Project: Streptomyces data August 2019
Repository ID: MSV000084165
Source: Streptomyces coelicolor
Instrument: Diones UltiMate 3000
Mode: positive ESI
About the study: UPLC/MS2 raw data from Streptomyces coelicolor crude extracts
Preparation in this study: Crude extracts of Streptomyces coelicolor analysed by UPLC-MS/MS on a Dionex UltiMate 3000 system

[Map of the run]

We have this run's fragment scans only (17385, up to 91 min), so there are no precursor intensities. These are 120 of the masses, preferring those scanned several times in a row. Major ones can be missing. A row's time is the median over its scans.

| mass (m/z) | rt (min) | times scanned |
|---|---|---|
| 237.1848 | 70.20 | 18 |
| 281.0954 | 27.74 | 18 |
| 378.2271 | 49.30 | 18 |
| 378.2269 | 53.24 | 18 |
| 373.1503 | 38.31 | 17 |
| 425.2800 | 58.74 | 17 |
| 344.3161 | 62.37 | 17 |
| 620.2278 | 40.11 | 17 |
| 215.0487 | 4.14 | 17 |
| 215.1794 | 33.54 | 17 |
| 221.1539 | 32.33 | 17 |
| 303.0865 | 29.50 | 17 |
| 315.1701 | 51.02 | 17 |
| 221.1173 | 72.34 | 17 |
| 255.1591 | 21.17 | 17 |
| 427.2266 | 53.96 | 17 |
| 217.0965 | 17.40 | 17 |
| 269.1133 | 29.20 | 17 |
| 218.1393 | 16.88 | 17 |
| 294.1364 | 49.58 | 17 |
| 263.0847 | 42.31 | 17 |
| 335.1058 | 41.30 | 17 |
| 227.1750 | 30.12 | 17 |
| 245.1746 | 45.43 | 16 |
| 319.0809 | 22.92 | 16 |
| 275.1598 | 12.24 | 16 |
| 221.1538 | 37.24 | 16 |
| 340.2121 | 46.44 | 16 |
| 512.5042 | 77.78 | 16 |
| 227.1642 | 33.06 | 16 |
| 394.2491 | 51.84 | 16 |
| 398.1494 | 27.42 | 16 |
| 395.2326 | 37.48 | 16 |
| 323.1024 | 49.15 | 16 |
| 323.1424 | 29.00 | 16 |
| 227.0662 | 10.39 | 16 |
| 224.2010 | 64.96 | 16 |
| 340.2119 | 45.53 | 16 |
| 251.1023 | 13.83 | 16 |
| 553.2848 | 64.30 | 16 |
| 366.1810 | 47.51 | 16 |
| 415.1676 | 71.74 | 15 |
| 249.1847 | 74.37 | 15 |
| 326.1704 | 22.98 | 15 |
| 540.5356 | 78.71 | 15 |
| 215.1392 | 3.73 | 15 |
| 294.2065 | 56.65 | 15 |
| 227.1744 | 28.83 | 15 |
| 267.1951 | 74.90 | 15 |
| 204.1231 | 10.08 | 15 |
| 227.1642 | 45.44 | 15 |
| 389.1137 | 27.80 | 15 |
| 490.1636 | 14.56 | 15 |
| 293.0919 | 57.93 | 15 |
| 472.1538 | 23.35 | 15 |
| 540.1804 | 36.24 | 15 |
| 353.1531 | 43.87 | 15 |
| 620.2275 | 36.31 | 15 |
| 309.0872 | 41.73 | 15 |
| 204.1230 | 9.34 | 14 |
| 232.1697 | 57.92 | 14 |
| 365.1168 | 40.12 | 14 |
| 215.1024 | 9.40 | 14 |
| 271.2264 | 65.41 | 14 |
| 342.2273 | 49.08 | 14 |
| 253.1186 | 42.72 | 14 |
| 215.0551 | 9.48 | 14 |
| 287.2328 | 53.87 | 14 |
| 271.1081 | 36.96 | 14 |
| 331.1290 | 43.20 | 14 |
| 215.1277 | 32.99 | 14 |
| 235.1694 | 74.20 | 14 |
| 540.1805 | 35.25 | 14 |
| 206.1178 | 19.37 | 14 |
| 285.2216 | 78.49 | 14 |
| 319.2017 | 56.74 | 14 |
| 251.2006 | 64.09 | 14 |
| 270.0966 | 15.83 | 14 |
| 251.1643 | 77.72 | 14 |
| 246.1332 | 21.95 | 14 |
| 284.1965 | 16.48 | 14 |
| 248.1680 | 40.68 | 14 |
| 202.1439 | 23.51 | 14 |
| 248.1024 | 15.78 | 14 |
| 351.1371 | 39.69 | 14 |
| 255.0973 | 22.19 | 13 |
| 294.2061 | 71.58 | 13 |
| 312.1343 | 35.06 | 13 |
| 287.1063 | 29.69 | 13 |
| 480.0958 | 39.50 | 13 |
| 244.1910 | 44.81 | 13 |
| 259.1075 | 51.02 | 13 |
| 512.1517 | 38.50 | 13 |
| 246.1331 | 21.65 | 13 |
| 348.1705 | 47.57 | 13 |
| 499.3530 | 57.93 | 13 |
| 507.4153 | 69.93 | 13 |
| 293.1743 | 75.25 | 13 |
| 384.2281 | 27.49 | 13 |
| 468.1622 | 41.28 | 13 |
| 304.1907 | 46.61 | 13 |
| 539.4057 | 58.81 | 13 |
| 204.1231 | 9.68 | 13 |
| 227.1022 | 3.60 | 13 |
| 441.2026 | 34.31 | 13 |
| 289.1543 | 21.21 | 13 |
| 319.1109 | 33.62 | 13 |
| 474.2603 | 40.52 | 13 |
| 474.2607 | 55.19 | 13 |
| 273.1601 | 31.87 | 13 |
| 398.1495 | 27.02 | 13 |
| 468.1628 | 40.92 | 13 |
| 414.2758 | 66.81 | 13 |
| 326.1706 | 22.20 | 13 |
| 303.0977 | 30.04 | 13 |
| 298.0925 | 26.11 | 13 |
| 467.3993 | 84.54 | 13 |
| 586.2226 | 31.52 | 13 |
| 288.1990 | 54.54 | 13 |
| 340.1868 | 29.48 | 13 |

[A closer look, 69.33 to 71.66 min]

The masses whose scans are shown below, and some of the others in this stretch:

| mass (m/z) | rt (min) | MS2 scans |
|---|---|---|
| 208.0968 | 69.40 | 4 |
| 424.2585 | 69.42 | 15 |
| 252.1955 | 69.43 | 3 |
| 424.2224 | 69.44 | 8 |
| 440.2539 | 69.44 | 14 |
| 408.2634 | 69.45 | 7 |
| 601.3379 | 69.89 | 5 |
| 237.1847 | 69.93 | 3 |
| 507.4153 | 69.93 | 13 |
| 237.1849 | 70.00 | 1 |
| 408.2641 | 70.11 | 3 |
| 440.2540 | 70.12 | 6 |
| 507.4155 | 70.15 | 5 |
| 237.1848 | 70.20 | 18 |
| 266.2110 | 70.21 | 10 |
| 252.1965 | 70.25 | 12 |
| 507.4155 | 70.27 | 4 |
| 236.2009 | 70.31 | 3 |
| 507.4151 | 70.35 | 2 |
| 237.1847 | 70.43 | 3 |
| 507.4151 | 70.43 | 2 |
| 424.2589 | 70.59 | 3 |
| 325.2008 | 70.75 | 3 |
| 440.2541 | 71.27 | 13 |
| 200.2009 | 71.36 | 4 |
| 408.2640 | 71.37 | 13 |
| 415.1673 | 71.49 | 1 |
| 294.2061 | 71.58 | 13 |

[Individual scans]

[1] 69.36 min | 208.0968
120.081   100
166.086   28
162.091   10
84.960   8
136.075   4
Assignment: [M+H]+ of C11H13NO3; best candidate, uncertain: N-acetylphenylalanine, CC(=O)NC(Cc1ccccc1)C(=O)O. Likely class: Carboxylic acids and derivatives.
Annotated peaks:
120.081 C8H10N+ (loss of C3H4O3)
136.075 C8H10NO+ (loss of C3H4O2)
162.091 C10H12NO+ (loss of CH2O2)
166.086 C9H12NO2+ (loss of C2H2O)
Structure candidates for C11H13NO3 [M+H]+, most likely first:
N-acetylphenylalanine, CC(=O)NC(Cc1ccccc1)C(=O)O 0.61
something else 0.39

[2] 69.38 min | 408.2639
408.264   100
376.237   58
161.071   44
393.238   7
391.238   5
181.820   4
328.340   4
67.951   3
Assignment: C25H34N3O2+; most likely C25H33N3O2 as [M+H]+. No structure assigned. A better scan would help confirm this.
Annotated peaks:
161.071 C9H9N2O+
376.237 C24H30N3O+ (loss of CH4O)
391.238 C25H31N2O2+ (loss of NH3)
408.264 C25H34N3O2+ (precursor)
Structure candidates for C25H33N3O2 [M+H]+, most likely first:
Premarineosin A, COC1=CC(c2ccc[nH]2)=NC12OC(C)CC1CCCCCCCc3ccc([nH]3)C12 0.27
COC1=CC(c2ccc[nH]2)=NC1=Cc1ccc(CCCCCCCCCC(C)=O)[nH]1 0.05
something else 0.68

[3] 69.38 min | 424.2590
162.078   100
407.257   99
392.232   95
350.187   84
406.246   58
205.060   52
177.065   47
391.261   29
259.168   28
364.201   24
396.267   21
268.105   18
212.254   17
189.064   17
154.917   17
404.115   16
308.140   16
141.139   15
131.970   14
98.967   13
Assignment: Ion formula probably C25H34N3O3+. A better scan would help confirm this.
Annotated peaks:
141.139 C8H17N2+
177.065 C9H9N2O2+
189.064 C10H9N2O2+
205.060 C10H9N2O3+
259.168 C17H23O2+
268.105 C15H14N3O2+
308.140 C18H18N3O2+
350.187 C21H24N3O2+ (loss of C4H10O)
364.201 C22H26N3O2+ (loss of C3H8O)
392.232 C24H30N3O2+ (loss of CH4O)
396.267 C24H34N3O2+ (loss of CO)
406.246 C25H32N3O2+ (loss of H2O)

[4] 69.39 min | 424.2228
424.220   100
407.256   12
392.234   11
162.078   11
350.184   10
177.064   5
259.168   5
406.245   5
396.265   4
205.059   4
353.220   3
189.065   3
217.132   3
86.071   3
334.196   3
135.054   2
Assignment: Ion formula probably C24H30N3O4+. A better scan would help confirm this.
Annotated peaks:
86.071 C3H8N3+
135.054 C7H7N2O+
177.064 C9H9N2O2+
189.065 C10H9N2O2+
205.059 C10H9N2O3+
217.132 C13H17N2O+
259.168 C17H23O2+
350.184 C21H24N3O2+ (loss of C3H6O2)
353.220 C22H29N2O2+ (loss of C2HNO2)
424.220 C24H30N3O4+ (precursor)
Structure candidates for C24H29N3O4 [M+H]+, most likely first:
Idanpramine, COc1ccc(C2(c3ccc(OC)cc3)NC(=O)N(CCN3CCCCC3)C2=O)cc1 0.12
something else 0.88

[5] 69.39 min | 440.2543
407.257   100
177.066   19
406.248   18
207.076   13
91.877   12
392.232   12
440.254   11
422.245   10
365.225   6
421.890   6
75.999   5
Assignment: Losses from the precursor: H2O to 422.245. Candidate ion formulas, none certain: C25H34N3O4+, score 0.74; C23H39NO5P+, score 0.24. If right, neutral C25H33N3O4, [M+H]+. If C25H34N3O4+: fragments: 422.245 C25H32N3O3+, 392.232 C24H30N3O2+, 365.225 C23H29N2O2+, 207.076 C10H11N2O3+, 177.066 C9H9N2O2+.

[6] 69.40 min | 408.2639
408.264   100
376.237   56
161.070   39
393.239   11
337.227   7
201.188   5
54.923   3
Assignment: C25H34N3O2+; most likely C25H33N3O2 as [M+H]+. No structure assigned.
Annotated peaks:
161.070 C9H9N2O+
337.227 C22H29N2O+ (loss of C3H5NO)
376.237 C24H30N3O+ (loss of CH4O)
408.264 C25H34N3O2+ (precursor)
Structure candidates for C25H33N3O2 [M+H]+, most likely first:
Premarineosin A, COC1=CC(c2ccc[nH]2)=NC12OC(C)CC1CCCCCCCc3ccc([nH]3)C12 0.20
COC1=CC(c2ccc[nH]2)=NC1=Cc1ccc(CCCCCCCCCC(C)=O)[nH]1 0.06
CCCCC1CCCCC(O)Cc2cc1c(C=C1N=C(c3ccc[nH]3)C=C1OC)[nH]2 (in silico) 0.03
something else 0.71

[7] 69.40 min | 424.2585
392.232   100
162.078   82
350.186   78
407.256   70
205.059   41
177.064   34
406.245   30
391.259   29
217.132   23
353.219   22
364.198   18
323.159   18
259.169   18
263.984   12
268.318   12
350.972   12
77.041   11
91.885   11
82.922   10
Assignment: Ion formula probably C25H34N3O3+. A better scan would help confirm this.
Annotated peaks:
205.059 C10H9N2O3+
217.132 C13H17N2O+
259.169 C17H23O2+
350.186 C21H24N3O2+ (loss of C4H10O)
353.219 C22H29N2O2+ (loss of C3H5NO)
392.232 C24H30N3O2+ (loss of CH4O)
406.245 C25H32N3O2+ (loss of H2O)

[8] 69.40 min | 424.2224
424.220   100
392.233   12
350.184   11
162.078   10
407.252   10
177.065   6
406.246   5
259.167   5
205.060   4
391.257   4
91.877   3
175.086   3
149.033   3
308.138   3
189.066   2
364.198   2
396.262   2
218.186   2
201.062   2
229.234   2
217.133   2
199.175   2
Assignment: Ion formula probably C24H30N3O4+. A better scan would help confirm this.

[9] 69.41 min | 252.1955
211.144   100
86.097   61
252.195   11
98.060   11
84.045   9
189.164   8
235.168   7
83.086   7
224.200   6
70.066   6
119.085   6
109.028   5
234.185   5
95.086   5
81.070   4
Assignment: The ion is C15H26NO2+. Some main peaks are unassigned, so the spectrum may be mixed.

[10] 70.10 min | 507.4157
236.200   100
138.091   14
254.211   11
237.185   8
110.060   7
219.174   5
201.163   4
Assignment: Ion formula probably C30H55N2O4+.
Annotated peaks:
110.060 C6H8NO+
138.091 C8H12NO+
201.163 C15H21+
219.174 C15H23O+
236.200 C15H26NO+
237.185 C15H25O2+
254.211 C15H28NO2+

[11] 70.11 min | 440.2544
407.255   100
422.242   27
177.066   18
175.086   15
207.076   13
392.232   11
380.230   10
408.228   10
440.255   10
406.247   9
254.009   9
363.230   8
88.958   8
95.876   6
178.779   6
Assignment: Ion formula probably C25H34N3O4+. This spectrum alone may not be enough to confirm it.
Annotated peaks:
175.086 C10H11N2O+
177.066 C9H9N2O2+
207.076 C10H11N2O3+
380.230 C23H30N3O2+ (loss of C2H4O2)
392.232 C24H30N3O2+ (loss of CH4O2)
408.228 C24H30N3O3+ (loss of CH4O)
422.242 C25H32N3O3+ (loss of H2O)
440.255 C25H34N3O4+ (precursor)

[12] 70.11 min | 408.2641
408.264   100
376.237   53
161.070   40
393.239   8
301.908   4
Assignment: C25H34N3O2+; most likely C25H33N3O2 as [M+H]+. No structure assigned.
Annotated peaks:
161.070 C9H9N2O+
376.237 C24H30N3O+ (loss of CH4O)
408.264 C25H34N3O2+ (precursor)
Structure candidates for C25H33N3O2 [M+H]+, most likely first:
Premarineosin A, COC1=CC(c2ccc[nH]2)=NC12OC(C)CC1CCCCCCCc3ccc([nH]3)C12 0.21
COC1=CC(c2ccc[nH]2)=NC1=Cc1ccc(CCCCCCCCCC(C)=O)[nH]1 0.06
CCCCC1CCCCC(O)Cc2cc1c(C=C1N=C(c3ccc[nH]3)C=C1OC)[nH]2 (in silico) 0.03
something else 0.70

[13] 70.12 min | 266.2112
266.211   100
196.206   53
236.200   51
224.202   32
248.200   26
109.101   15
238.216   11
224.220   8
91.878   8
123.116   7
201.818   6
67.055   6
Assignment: The ion is C16H28NO2+. A better scan would help confirm this.
Annotated peaks:
67.055 C5H7+
109.101 C8H13+
123.116 C9H15+
196.206 C13H26N+ (loss of C3H2O2)
224.202 C14H26NO+ (loss of C2H2O)
236.200 C15H26NO+ (loss of CH2O)
238.216 C15H28NO+ (loss of CO)
248.200 C16H26NO+ (loss of H2O)
266.211 C16H28NO2+ (precursor)

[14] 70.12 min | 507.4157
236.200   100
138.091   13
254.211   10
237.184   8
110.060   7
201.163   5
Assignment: Ion formula probably C30H55N2O4+.
Annotated peaks:
110.060 C6H8NO+
138.091 C8H12NO+
201.163 C15H21+
236.200 C15H26NO+
237.184 C15H25O2+
254.211 C15H28NO2+

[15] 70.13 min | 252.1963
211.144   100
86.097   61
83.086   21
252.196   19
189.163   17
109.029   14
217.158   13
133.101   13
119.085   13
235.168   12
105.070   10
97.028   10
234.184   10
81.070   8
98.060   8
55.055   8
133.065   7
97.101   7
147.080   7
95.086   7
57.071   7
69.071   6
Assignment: The ion is C15H26NO2+.
Annotated peaks:
55.055 C4H7+
57.071 C4H9+
69.071 C5H9+
81.070 C6H9+
83.086 C6H11+
86.097 C5H12N+
95.086 C7H11+
97.028 C5H5O2+
97.101 C7H13+
98.060 C5H8NO+
105.070 C8H9+
109.029 C6H5O2+
119.085 C9H11+
133.065 C9H9O+
133.101 C10H13+
189.163 C14H21+ (loss of CH5NO2)
217.158 C15H21O+ (loss of H2O + NH3)
234.184 C15H24NO+ (loss of H2O)
235.168 C15H23O2+ (loss of NH3)
252.196 C15H26NO2+ (precursor)

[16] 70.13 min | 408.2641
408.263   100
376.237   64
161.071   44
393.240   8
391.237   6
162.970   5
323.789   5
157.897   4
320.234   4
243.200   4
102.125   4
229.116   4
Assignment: C25H34N3O2+; most likely C25H33N3O2 as [M+H]+. No structure assigned. A better scan would help confirm this.
Annotated peaks:
161.071 C9H9N2O+
376.237 C24H30N3O+ (loss of CH4O)
391.237 C25H31N2O2+ (loss of NH3)
408.263 C25H34N3O2+ (precursor)
Structure candidates for C25H33N3O2 [M+H]+, most likely first:
Premarineosin A, COC1=CC(c2ccc[nH]2)=NC12OC(C)CC1CCCCCCCc3ccc([nH]3)C12 0.27
COC1=CC(c2ccc[nH]2)=NC1=Cc1ccc(CCCCCCCCCC(C)=O)[nH]1 0.05
something else 0.68

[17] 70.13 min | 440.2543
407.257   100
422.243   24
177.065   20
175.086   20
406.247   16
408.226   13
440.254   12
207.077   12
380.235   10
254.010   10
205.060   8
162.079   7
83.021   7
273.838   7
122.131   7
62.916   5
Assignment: Ion formula probably C25H34N3O4+. This spectrum alone may not be enough to confirm it.

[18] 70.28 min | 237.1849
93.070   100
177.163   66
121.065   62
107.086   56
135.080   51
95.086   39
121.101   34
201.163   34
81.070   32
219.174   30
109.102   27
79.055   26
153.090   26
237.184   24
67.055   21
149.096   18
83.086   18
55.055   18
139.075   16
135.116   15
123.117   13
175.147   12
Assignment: The ion is C15H25O2+.
Annotated peaks:
55.055 C4H7+
67.055 C5H7+
79.055 C6H7+
81.070 C6H9+
83.086 C6H11+
93.070 C7H9+
95.086 C7H11+
107.086 C8H11+
109.102 C8H13+
121.065 C8H9O+
121.101 C9H13+
123.117 C9H15+
135.080 C9H11O+
135.116 C10H15+
139.075 C8H11O2+ (loss of C7H14)
149.096 C10H13O+ (loss of C5H12O)
153.090 C9H13O2+ (loss of C6H12)
175.147 C13H19+ (loss of C2H6O2)
177.163 C13H21+ (loss of C2H4O2)
201.163 C15H21+ (loss of 2 H2O)
219.174 C15H23O+ (loss of H2O)
237.184 C15H25O2+ (precursor)

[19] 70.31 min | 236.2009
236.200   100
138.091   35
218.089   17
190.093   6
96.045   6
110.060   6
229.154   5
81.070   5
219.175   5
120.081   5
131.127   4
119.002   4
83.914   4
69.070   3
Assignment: The ion is C15H26NO+.
Annotated peaks:
69.070 C5H9+
81.070 C6H9+
96.045 C5H6NO+
110.060 C6H8NO+
120.081 C8H10N+
138.091 C8H12NO+ (loss of C7H14)
219.175 C15H23O+ (loss of NH3)
236.200 C15H26NO+ (precursor)

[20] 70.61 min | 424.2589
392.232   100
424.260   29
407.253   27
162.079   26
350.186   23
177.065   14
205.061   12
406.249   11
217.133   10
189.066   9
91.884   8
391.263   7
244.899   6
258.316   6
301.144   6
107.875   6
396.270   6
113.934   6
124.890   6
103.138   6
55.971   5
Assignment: Ion formula probably C25H34N3O3+. A better scan would help confirm this.
Annotated peaks:
177.065 C9H9N2O2+
189.066 C10H9N2O2+
205.061 C10H9N2O3+
217.133 C13H17N2O+
350.186 C21H24N3O2+ (loss of C4H10O)
392.232 C24H30N3O2+ (loss of CH4O)
406.249 C25H32N3O2+ (loss of H2O)
424.260 C25H34N3O3+ (precursor)

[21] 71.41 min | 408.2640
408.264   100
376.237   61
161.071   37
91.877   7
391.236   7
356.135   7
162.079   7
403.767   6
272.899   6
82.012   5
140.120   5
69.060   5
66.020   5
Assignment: C25H34N3O2+; most likely C25H33N3O2 as [M+H]+. No structure assigned.
Annotated peaks:
161.071 C9H9N2O+
376.237 C24H30N3O+ (loss of CH4O)
391.236 C25H31N2O2+ (loss of NH3)
408.264 C25H34N3O2+ (precursor)

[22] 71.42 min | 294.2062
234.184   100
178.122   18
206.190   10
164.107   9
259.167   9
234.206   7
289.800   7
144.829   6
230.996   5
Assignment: C17H28NO3+; most likely C17H27NO3 as [M+H]+. No structure assigned.
Annotated peaks:
164.107 C10H14NO+
178.122 C11H16NO+
206.190 C14H24N+ (loss of C3H4O3)
234.184 C15H24NO+ (loss of C2H4O2)
259.167 C17H23O2+ (loss of H2O + NH3)

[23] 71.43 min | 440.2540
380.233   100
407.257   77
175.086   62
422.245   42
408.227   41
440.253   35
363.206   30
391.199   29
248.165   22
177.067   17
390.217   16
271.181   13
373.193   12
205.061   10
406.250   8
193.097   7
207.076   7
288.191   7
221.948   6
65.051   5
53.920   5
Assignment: C25H34N3O4+; most likely C25H33N3O4 as [M+H]+. No structure assigned.
Annotated peaks:
175.086 C10H11N2O+
177.067 C9H9N2O2+
193.097 C10H13N2O2+
205.061 C10H9N2O3+
207.076 C10H11N2O3+
248.165 C15H22NO2+
271.181 C17H23N2O+
288.191 C13H26N3O4+
363.206 C23H27N2O2+ (loss of C2H7NO2)
373.193 C24H25N2O2+
380.233 C23H30N3O2+ (loss of C2H4O2)
390.217 C24H28N3O2+
391.199 C24H27N2O3+
408.227 C24H30N3O3+ (loss of CH4O)
422.245 C25H32N3O3+ (loss of H2O)
440.253 C25H34N3O4+ (precursor)

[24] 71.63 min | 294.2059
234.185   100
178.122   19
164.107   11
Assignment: C17H28NO3+; most likely C17H27NO3 as [M+H]+. No structure assigned.
Annotated peaks:
164.107 C10H14NO+
178.122 C11H16NO+
234.185 C15H24NO+ (loss of C2H4O2)

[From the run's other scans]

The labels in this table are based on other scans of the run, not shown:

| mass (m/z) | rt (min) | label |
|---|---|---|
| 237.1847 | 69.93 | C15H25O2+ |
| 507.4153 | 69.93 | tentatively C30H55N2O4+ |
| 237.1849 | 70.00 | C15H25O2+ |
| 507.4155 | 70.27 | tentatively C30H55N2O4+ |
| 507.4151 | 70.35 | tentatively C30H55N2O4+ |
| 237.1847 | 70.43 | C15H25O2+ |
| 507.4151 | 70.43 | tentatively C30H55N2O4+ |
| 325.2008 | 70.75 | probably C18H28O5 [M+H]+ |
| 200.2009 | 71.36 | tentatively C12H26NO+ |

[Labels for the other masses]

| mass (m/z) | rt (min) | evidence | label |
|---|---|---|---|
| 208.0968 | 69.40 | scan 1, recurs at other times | tentatively N-acetylphenylalanine, C11H13NO3 [M+H]+ (perhaps background, or a peak's tail) |
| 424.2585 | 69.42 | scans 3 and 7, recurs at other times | tentatively C25H34N3O3+ (perhaps background, or a peak's tail) |
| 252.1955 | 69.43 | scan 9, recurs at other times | probably C15H26NO2+ (the spectrum may be mixed) (perhaps background, or a peak's tail) |
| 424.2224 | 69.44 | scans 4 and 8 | tentatively C24H30N3O4+ |
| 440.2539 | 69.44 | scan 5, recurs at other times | unlabelled (perhaps background, or a peak's tail) |
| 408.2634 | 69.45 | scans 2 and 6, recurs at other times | probably C25H33N3O2 [M+H]+ (perhaps background, or a peak's tail) |
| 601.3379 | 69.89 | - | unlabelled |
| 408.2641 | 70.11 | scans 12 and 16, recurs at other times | probably C25H33N3O2 [M+H]+ (perhaps background, or a peak's tail) |
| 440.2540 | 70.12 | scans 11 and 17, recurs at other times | tentatively C25H34N3O4+ (perhaps background, or a peak's tail) |
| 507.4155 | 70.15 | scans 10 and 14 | tentatively C30H55N2O4+ |
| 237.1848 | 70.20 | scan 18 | C15H25O2+ |
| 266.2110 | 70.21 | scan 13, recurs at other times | probably C16H28NO2+ (perhaps background, or a peak's tail) |
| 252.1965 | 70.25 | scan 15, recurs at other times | C15H26NO2+ (perhaps background, or a peak's tail) |
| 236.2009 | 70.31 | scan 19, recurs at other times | C15H26NO+ (perhaps background, or a peak's tail) |
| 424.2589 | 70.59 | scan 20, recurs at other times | tentatively C25H34N3O3+ (perhaps background, or a peak's tail) |
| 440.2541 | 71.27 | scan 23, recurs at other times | probably C25H33N3O4 [M+H]+ (perhaps background, or a peak's tail) |
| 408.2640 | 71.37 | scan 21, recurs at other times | probably C25H33N3O2 [M+H]+ (perhaps background, or a peak's tail) |
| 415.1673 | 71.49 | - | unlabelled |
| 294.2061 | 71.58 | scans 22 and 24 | probably C17H27NO3 [M+H]+ |